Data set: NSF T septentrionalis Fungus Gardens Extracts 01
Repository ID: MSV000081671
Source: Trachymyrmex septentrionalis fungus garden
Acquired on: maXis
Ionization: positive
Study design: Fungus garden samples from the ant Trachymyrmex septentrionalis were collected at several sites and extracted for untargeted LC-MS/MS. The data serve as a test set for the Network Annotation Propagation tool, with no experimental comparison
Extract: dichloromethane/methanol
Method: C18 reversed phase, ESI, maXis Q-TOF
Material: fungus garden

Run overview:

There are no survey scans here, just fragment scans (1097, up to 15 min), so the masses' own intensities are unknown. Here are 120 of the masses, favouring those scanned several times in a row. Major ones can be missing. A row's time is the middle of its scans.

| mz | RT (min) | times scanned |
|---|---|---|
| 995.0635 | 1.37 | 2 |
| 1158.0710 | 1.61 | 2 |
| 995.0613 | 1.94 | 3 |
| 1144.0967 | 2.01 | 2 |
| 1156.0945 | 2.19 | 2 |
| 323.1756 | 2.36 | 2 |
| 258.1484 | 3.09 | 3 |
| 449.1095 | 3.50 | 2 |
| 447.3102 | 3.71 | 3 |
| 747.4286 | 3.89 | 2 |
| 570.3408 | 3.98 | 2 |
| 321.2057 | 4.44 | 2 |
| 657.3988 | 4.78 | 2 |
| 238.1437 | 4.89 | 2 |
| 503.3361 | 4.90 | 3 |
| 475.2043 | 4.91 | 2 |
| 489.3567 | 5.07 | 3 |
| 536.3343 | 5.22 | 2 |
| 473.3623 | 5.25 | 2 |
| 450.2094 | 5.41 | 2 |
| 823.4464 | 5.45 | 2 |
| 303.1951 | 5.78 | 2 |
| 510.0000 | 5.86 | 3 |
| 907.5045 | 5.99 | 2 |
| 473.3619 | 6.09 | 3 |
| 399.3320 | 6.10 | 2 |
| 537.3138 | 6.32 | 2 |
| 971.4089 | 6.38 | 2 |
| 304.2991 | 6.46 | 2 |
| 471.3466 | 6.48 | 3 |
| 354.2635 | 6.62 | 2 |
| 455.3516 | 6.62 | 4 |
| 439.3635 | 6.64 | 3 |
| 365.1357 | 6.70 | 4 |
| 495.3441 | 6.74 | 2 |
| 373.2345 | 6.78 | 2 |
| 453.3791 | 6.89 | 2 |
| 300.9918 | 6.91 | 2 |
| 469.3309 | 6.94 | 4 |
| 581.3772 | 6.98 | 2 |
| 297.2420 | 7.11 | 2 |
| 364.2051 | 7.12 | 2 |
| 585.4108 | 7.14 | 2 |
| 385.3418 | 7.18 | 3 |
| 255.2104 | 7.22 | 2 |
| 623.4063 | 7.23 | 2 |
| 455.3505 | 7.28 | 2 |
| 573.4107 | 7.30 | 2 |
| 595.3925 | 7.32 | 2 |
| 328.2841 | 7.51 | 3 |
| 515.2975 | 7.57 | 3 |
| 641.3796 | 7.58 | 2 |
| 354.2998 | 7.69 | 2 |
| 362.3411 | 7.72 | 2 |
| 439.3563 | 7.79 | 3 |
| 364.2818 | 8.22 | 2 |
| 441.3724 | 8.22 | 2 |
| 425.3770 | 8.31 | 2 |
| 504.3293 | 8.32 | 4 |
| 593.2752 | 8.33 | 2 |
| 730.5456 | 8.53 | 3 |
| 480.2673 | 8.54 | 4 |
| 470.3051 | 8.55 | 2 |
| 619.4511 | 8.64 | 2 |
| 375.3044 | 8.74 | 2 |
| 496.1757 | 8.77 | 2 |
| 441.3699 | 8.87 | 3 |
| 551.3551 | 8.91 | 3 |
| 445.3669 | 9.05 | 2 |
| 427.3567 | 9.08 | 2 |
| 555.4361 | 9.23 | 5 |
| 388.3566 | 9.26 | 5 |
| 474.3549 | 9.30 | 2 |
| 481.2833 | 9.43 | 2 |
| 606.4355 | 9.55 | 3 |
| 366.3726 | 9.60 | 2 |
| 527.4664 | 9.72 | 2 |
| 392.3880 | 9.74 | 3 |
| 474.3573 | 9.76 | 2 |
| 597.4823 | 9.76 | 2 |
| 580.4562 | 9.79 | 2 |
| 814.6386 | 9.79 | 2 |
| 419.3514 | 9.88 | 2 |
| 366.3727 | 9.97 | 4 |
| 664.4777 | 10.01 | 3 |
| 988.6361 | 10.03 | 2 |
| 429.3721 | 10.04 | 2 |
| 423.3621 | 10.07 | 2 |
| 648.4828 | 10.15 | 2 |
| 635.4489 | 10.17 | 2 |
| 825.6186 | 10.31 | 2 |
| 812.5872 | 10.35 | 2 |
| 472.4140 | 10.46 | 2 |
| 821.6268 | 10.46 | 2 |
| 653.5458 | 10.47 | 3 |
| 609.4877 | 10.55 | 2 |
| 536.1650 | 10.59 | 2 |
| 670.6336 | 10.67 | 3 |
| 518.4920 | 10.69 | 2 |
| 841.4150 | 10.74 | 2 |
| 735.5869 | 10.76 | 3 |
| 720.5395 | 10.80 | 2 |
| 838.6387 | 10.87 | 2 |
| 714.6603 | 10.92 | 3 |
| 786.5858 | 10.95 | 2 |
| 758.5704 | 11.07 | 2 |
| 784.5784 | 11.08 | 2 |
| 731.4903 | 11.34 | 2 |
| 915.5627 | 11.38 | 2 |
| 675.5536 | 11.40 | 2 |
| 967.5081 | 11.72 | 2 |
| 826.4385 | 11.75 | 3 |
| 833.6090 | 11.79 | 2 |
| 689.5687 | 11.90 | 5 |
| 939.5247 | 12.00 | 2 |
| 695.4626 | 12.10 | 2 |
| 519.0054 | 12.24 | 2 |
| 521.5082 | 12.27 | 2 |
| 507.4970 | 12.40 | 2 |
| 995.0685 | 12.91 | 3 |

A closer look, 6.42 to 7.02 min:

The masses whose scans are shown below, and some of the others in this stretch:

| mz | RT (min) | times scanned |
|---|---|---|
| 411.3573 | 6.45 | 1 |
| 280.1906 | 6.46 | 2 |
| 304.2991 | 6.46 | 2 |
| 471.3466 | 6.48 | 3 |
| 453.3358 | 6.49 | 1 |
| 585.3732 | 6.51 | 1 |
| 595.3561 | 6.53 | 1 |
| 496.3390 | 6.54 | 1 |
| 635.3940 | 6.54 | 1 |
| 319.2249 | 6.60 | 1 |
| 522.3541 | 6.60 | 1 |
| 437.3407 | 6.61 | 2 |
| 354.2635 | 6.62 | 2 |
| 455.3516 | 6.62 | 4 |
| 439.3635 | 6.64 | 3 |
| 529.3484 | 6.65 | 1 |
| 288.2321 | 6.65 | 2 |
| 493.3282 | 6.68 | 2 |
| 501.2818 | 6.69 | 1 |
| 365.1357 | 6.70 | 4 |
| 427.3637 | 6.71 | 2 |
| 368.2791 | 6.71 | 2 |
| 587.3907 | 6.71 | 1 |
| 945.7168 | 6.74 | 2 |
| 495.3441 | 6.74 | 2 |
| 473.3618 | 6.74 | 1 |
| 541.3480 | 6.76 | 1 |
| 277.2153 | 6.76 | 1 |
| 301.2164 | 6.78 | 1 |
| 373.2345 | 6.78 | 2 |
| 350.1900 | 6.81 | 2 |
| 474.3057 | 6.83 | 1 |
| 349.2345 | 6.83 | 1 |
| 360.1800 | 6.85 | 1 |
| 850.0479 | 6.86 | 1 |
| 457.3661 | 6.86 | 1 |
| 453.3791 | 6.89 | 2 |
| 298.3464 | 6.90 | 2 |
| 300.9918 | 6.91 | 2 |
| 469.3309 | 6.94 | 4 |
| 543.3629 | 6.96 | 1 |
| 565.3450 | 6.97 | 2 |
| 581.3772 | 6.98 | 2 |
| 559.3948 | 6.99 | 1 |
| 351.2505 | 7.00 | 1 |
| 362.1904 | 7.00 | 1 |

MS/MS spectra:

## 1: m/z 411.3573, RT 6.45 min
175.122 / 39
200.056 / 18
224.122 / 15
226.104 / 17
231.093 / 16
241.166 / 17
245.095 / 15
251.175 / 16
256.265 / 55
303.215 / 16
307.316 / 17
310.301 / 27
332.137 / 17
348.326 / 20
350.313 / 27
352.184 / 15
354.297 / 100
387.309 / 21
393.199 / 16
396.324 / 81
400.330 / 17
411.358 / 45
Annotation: Best ion formula, uncertain: C24H47N2O3+. A better scan would help confirm this. Much of the strong signal is not assigned to this ion.

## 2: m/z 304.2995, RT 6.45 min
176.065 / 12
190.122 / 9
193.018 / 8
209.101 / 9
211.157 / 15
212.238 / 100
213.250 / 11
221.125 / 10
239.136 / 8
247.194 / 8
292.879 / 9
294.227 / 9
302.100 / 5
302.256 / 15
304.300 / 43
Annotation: The ion is C21H38N+. Confidence 0.94. Class: Benzene and substituted derivatives.
Peaks: 212.238: C14H30N+; 304.300: C21H38N+ (precursor)

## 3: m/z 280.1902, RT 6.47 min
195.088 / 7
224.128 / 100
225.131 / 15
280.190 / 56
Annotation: Ion C16H26NO3+, likely [M+H]+ of C16H25NO3; structure open. Confidence 0.96.
Peaks: 224.128: C12H18NO3+; 280.190: C16H26NO3+ (precursor)

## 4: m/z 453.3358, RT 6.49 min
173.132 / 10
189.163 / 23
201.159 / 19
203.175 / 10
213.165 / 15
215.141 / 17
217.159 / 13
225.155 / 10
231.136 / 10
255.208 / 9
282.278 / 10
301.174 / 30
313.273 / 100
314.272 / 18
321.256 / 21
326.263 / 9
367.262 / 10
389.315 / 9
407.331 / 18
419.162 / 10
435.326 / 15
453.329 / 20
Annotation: The ion is C30H45O3+. Confidence 0.99.
Peaks: 173.132: C13H17+; 213.165: C16H21+; 217.159: C15H21O+; 313.273: C19H37O3+; 321.256: C24H33+; 367.262: C25H35O2+; 407.331: C29H43O+; 435.326: C30H43O2+
Chance of each structure: euscaphic acid, CC1CCC2(C(=O)O)CCC3(C)C(=CCC4C5(C)CC(O)C(O)C(C)(C)C5CCC43C)C2C1(C)O as [M+H-2H2O]+: 8%; Sculponeatic acid, CC1(C)C=C(CO)C2(C)C1CCC1(C)C2CC=C2C3C(O)C(C)(C)CCC3(C(=O)O)CCC21C as [M+H-H2O]+: 4%; Gypsogenin, CC1(C)CCC2(C(=O)O)CCC3(C)C(=CCC4C5(C)CCC(O)C(C)(C=O)C5CCC43C)C2C1 as [M+H-H2O]+: 4%; other: 84%

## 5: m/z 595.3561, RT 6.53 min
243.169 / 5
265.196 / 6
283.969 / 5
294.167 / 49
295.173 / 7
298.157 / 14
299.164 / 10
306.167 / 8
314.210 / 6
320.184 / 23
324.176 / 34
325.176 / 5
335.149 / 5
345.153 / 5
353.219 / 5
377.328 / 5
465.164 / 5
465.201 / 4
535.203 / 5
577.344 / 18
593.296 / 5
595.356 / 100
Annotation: Best ion formula, uncertain: C29H52N2NaO9+. Confidence 0.54.
Peaks: 243.169: C10H24N2NaO3+; 265.196: C20H25+; 294.167: C14H25NNaO4+; 299.164: C19H23O3+; 306.167: C15H25NNaO4+; 314.210: C18H29NNaO2+; 324.176: C24H22N+; 345.153: C16H25O8+; 353.219: C19H31NO5+•; 577.344: C29H50N2NaO8+; 595.356: C29H52N2NaO9+ (precursor)
Chance of each structure for C29H52N2O9 [M+Na]+: CCCCCCC=CCC(CC(=O)NC(CO)C(=O)OC)OC(=O)C(CO)NC(=O)CC(O)CCCCCCC: 13%; other: 87%

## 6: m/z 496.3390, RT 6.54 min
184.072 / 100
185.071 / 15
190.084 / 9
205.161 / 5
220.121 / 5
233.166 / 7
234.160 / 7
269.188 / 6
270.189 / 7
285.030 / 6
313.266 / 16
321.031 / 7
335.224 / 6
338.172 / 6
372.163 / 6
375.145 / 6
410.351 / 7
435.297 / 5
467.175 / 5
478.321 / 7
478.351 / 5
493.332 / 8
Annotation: The ion is C24H51NO7P+. Confidence 0.99. Class: Glycerophospholipids.
Peaks: 184.072: C5H15NO4P+; 269.188: C12H30O4P+; 338.172: C14H29NO6P+

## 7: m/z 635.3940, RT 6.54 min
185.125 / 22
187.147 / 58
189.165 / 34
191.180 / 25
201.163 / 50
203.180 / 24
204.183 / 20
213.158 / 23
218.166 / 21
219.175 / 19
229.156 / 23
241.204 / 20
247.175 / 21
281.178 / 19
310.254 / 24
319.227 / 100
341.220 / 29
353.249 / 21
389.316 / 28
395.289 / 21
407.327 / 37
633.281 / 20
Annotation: The ion is C39H55O7+. A better scan would help confirm this. Much of the strong signal is not assigned to this ion.

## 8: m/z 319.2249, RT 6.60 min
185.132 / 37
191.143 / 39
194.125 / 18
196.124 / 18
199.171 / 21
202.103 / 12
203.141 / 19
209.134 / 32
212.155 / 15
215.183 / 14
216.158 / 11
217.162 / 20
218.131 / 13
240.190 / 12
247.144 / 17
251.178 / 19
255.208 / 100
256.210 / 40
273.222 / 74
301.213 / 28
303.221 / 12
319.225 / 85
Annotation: The ion is C20H31O3+. A better scan would help confirm this.

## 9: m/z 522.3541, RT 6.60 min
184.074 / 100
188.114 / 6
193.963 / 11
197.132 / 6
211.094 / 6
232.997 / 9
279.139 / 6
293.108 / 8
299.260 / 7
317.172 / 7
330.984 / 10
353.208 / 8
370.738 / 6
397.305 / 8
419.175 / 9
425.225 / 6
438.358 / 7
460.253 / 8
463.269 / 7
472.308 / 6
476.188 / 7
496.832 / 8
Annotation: Best ion formula, uncertain: C26H53NO7P+.

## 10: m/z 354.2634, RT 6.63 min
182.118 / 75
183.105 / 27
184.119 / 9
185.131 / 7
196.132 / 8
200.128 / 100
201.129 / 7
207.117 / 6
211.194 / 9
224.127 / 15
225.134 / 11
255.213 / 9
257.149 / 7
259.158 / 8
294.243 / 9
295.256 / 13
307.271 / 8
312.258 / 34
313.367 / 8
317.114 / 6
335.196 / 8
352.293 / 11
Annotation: The ion is C20H36NO4+. Confidence 0.97.
Peaks: 182.118: C10H16NO2+; 185.131: C14H17+; 196.132: C11H18NO2+; 200.128: C10H18NO3+; 294.243: C18H32NO2+

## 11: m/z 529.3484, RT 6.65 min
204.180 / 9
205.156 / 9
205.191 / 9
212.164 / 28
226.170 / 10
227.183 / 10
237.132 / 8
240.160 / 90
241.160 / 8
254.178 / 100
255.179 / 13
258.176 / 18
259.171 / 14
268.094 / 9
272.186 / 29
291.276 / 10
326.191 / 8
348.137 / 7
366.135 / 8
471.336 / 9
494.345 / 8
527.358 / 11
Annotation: Best ion formula, uncertain: C27H49N2O8+. Confidence 0.88.
Peaks: 205.191: C10H25N2O2+; 212.164: C12H22NO2+; 240.160: C13H22NO3+; 254.178: C17H22N2+•; 272.186: C14H26NO4+
Chance of each structure for C27H48N2O8 [M+H]+: serratamolide D, CCCCCCCCC1CC(O)=NC(CO)C(=O)OC(CCCCCCC)CC(O)=NC(CO)C(=O)O1: 20%; other: 80%

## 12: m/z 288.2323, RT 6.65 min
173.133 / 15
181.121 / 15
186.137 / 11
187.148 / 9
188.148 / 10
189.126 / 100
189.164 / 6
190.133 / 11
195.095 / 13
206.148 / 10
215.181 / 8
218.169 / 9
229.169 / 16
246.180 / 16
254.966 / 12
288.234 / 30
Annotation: Best ion formula, uncertain: C19H30NO+. Confidence 0.68.
Peaks: 173.133: C13H17+; 187.148: C14H19+; 189.126: C13H17O+; 189.164: C14H21+; 288.234: C19H30NO+ (precursor)

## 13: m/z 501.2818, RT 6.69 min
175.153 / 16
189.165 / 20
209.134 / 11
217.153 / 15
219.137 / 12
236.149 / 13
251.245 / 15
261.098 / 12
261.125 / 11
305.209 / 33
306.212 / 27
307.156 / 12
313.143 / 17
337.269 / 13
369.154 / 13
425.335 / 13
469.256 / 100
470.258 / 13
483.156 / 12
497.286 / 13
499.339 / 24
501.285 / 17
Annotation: Best ion formula, uncertain: C27H42NaO7+.

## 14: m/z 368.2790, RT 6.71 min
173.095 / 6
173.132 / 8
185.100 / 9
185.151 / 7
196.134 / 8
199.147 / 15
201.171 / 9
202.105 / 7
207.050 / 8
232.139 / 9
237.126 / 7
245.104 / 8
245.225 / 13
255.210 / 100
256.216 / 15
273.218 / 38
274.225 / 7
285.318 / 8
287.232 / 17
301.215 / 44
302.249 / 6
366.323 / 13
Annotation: The ion is C21H38NO4+. Confidence 0.98.
Peaks: 173.095: C12H13O+; 173.132: C13H17+; 199.147: C15H19+; 245.225: C18H29+; 255.210: C19H27+; 301.215: C20H29O2+; 302.249: C20H32NO+

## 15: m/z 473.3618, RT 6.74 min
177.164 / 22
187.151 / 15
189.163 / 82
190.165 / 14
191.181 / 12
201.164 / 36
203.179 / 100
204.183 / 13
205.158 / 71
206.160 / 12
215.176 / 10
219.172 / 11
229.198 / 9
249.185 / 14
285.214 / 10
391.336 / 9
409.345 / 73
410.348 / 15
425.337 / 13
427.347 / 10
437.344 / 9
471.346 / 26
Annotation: [M+H]+ of C30H48O4; a weak lead is Maslinic acid, CC1(C)CCC2(C(=O)O)CCC3(C)C(=CCC4C5(C)CC(O)C(O)C(C)(C)C5CCC43C)C2C1 or something close to it. Confidence 0.55. Class: Prenol lipids.
Peaks: 177.164: C13H21+; 189.163: C14H21+; 201.164: C15H21+; 203.179: C15H23+; 205.158: C14H21O+; 249.185: C16H25O2+; 391.336: C29H43+; 409.345: C29H45O+

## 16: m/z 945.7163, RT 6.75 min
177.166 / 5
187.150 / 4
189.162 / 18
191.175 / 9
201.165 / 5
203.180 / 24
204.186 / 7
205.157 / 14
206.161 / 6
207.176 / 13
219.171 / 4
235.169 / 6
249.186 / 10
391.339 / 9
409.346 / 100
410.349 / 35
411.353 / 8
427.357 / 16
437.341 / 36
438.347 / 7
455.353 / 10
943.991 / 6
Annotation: Appears at about the same time as scan 15, and together they fit one molecule, C30H48O4, as [M+H]+ there and [2M+H]+ here. So this ion is probably C60H97O8+.
Peaks: 201.165: C15H21+; 203.180: C15H23+; 235.169: C15H23O2+; 249.186: C16H25O2+; 409.346: C29H45O+; 427.357: C29H47O2+; 437.341: C30H45O2+; 455.353: C30H47O3+

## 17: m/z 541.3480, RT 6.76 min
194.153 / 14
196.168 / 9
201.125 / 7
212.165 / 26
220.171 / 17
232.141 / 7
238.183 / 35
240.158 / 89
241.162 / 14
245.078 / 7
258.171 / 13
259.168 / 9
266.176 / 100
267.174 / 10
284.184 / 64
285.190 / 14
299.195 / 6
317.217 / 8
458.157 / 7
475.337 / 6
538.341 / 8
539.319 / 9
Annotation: Ion C28H49N2O8+, likely [M+H]+ of C28H48N2O8; structure open.

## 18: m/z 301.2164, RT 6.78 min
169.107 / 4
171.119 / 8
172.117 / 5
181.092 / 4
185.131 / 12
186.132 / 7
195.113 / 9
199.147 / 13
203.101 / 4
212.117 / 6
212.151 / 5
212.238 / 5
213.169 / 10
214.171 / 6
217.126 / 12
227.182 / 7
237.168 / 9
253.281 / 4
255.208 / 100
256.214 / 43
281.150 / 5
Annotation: Best ion formula, uncertain: C20H29O2+.

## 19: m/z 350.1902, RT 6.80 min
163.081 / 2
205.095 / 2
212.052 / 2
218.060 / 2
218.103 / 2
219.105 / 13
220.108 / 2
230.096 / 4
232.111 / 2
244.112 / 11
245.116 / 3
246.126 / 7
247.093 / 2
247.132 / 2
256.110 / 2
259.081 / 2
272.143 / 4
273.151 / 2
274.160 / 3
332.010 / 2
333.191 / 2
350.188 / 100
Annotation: Best ion formula, uncertain: C26H24N+.

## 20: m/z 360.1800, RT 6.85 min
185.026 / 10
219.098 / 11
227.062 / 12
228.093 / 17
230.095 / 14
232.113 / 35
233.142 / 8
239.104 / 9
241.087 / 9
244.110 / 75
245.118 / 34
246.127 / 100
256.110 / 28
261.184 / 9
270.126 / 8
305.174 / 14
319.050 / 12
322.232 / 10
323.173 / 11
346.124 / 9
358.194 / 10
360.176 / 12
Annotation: Ranked ion formulas (unconfirmed): C20H26NO5+, score 0.77. Assuming C20H26NO5+: fragment formulas: 305.174 C18H25O4+, 261.184 C17H25O2+, 246.127 C18H16N+, 241.087 C15H13O3+, 232.113 C17H14N+, 230.095 C17H12N+.

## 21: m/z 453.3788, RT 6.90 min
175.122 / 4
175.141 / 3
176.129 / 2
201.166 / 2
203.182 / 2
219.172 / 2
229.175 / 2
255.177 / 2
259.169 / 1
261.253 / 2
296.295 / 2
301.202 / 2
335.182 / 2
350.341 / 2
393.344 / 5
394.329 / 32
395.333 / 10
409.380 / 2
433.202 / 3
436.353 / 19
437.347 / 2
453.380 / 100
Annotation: Ion C25H49N4O3+, likely [M+H]+ of C25H48N4O3; structure open. Confidence 0.79. Class: Carboxylic acids and derivatives.
Peaks: 175.122: C11H15N2+; 176.129: C8H18NO3+; 261.253: C14H33N2O2+; 296.295: C19H38NO+; 350.341: C23H44NO+; 394.329: C22H42N4O2+•; 436.353: C25H46N3O3+; 437.347: C24H45N4O3+

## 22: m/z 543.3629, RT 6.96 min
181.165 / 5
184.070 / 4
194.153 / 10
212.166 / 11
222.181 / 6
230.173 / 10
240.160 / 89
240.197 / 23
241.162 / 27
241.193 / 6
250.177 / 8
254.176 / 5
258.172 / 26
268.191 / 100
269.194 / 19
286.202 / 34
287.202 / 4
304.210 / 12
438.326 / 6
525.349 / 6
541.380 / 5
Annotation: [M+H]+ of C28H50N2O8; a weak lead is Serratamolide C, CCCCCCCCCC1CC(=O)NC(CO)C(=O)OC(CCCCCCC)CC(=O)NC(CO)C(=O)O1 or something close to it. Confidence 0.51.
Peaks: 240.160: C13H22NO3+; 258.172: C16H22N2O+•; 268.191: C15H26NO3+; 286.202: C15H28NO4+; 304.210: C15H30NO5+
Chance of each structure for C28H50N2O8 [M+H]+: Serratamolide C, CCCCCCCCCC1CC(=O)NC(CO)C(=O)OC(CCCCCCC)CC(=O)NC(CO)C(=O)O1: 28%; other: 72%

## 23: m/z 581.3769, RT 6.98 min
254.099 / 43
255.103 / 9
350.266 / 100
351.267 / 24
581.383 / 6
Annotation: Ion C29H54N2NaO8+, likely [M+Na]+ of C29H54N2O8; structure open. Confidence 0.74.
Peaks: 254.099: C10H17NNaO5+; 350.266: C19H37NNaO3+; 581.383: C29H54N2NaO8+ (precursor)
Chance of each structure for C29H54N2O8 [M+Na]+: CCCCCCCCCCCCCC(=O)NC(C(=O)OC1OC(CO)C(O)C(O)C1NC(=O)CCC)C(C)C: 25%; other: 75%

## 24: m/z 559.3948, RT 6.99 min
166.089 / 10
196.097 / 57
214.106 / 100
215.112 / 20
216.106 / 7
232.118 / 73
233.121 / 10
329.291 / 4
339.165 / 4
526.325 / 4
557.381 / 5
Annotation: Elutes with scan 23, and the two masses fit one molecule, C29H54N2O8, as [M+Na]+ there and [M+H]+ here. The ion is then C29H55N2O8+.
Peaks: 196.097: C10H14NO3+; 214.106: C10H16NO4+; 232.118: C10H18NO5+
Chance of each structure for C29H54N2O8 [M+H]+: CCCCCCCCCCCCCC(=O)NC(C(=O)OC1OC(CO)C(O)C(O)C1NC(=O)CCC)C(C)C: 15%; other: 85%

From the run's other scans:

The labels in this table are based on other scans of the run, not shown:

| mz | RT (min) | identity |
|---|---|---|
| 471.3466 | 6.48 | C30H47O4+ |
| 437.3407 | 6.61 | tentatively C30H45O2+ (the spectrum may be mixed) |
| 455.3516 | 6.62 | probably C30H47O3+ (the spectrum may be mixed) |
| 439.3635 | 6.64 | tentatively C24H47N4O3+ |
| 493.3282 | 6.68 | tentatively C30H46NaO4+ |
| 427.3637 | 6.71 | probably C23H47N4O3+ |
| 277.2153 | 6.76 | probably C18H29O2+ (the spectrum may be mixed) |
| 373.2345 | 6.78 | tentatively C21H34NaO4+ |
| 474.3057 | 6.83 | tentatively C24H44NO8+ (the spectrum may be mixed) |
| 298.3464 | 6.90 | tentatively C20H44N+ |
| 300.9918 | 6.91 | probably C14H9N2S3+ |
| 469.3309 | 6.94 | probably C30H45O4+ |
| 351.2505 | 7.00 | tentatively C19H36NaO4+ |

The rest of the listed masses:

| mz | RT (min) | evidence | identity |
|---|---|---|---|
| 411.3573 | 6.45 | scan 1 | tentatively C24H47N2O3+ (the spectrum may be mixed) |
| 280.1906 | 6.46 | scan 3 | probably C16H25NO3 [M+H]+ |
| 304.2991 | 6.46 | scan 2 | C21H38N+ |
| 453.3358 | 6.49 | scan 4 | C30H45O3+ |
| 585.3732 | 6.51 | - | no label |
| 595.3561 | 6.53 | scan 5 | tentatively C29H52N2NaO9+ |
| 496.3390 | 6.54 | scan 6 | C24H51NO7P+ |
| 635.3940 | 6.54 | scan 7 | probably C39H55O7+ (the spectrum may be mixed) |
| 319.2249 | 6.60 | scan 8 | probably C20H31O3+ |
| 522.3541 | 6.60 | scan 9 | tentatively C26H53NO7P+ |
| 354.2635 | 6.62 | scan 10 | C20H36NO4+ |
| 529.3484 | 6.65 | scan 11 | tentatively C27H49N2O8+ |
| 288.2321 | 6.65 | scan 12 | tentatively C19H30NO+ |
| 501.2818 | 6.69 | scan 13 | tentatively C27H42NaO7+ |
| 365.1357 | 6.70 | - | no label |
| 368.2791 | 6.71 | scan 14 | C21H38NO4+ |
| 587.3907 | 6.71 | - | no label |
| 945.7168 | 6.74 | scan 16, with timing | probably [2M+H]+ of the molecule that gives 473.3618 (tentatively Maslinic acid or an isomer) |
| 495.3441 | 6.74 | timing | probably [M+Na]+ of the molecule that gives 473.3618 (tentatively Maslinic acid or an isomer) |
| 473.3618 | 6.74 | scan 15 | tentatively Maslinic acid or an isomer, C30H48O4 [M+H]+ |
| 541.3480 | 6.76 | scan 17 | probably C28H48N2O8 [M+H]+ |
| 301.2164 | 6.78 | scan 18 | tentatively C20H29O2+ |
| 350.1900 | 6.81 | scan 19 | tentatively C26H24N+ |
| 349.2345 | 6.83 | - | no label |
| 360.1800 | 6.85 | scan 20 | no label |
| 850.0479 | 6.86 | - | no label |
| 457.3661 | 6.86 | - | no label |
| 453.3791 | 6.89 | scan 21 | probably C25H48N4O3 [M+H]+ |
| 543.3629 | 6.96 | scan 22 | tentatively Serratamolide C or an isomer, C28H50N2O8 [M+H]+ |
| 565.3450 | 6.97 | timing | probably [M+Na]+ of the molecule that gives 543.3629 (tentatively Serratamolide C or an isomer) |
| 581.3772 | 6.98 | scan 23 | probably C29H54N2O8 [M+Na]+ |
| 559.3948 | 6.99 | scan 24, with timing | probably [M+H]+ of the molecule that gives 581.3772 (C29H54N2O8) |
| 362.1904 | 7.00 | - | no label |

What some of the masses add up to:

- At 6.74 min, 3 masses probably come from one molecule, tentatively Maslinic acid or an isomer (C30H48O4): 473.3618 [M+H]+, 495.3441 [M+Na]+ and 945.7168 [2M+H]+.
- At 6.96 min, 2 masses probably come from one molecule, tentatively Serratamolide C or an isomer (C28H50N2O8): 543.3629 [M+H]+ and 565.3450 [M+Na]+.
- At 6.98 min, 2 masses probably come from one molecule, C29H54N2O8: 581.3772 [M+Na]+ and 559.3948 [M+H]+.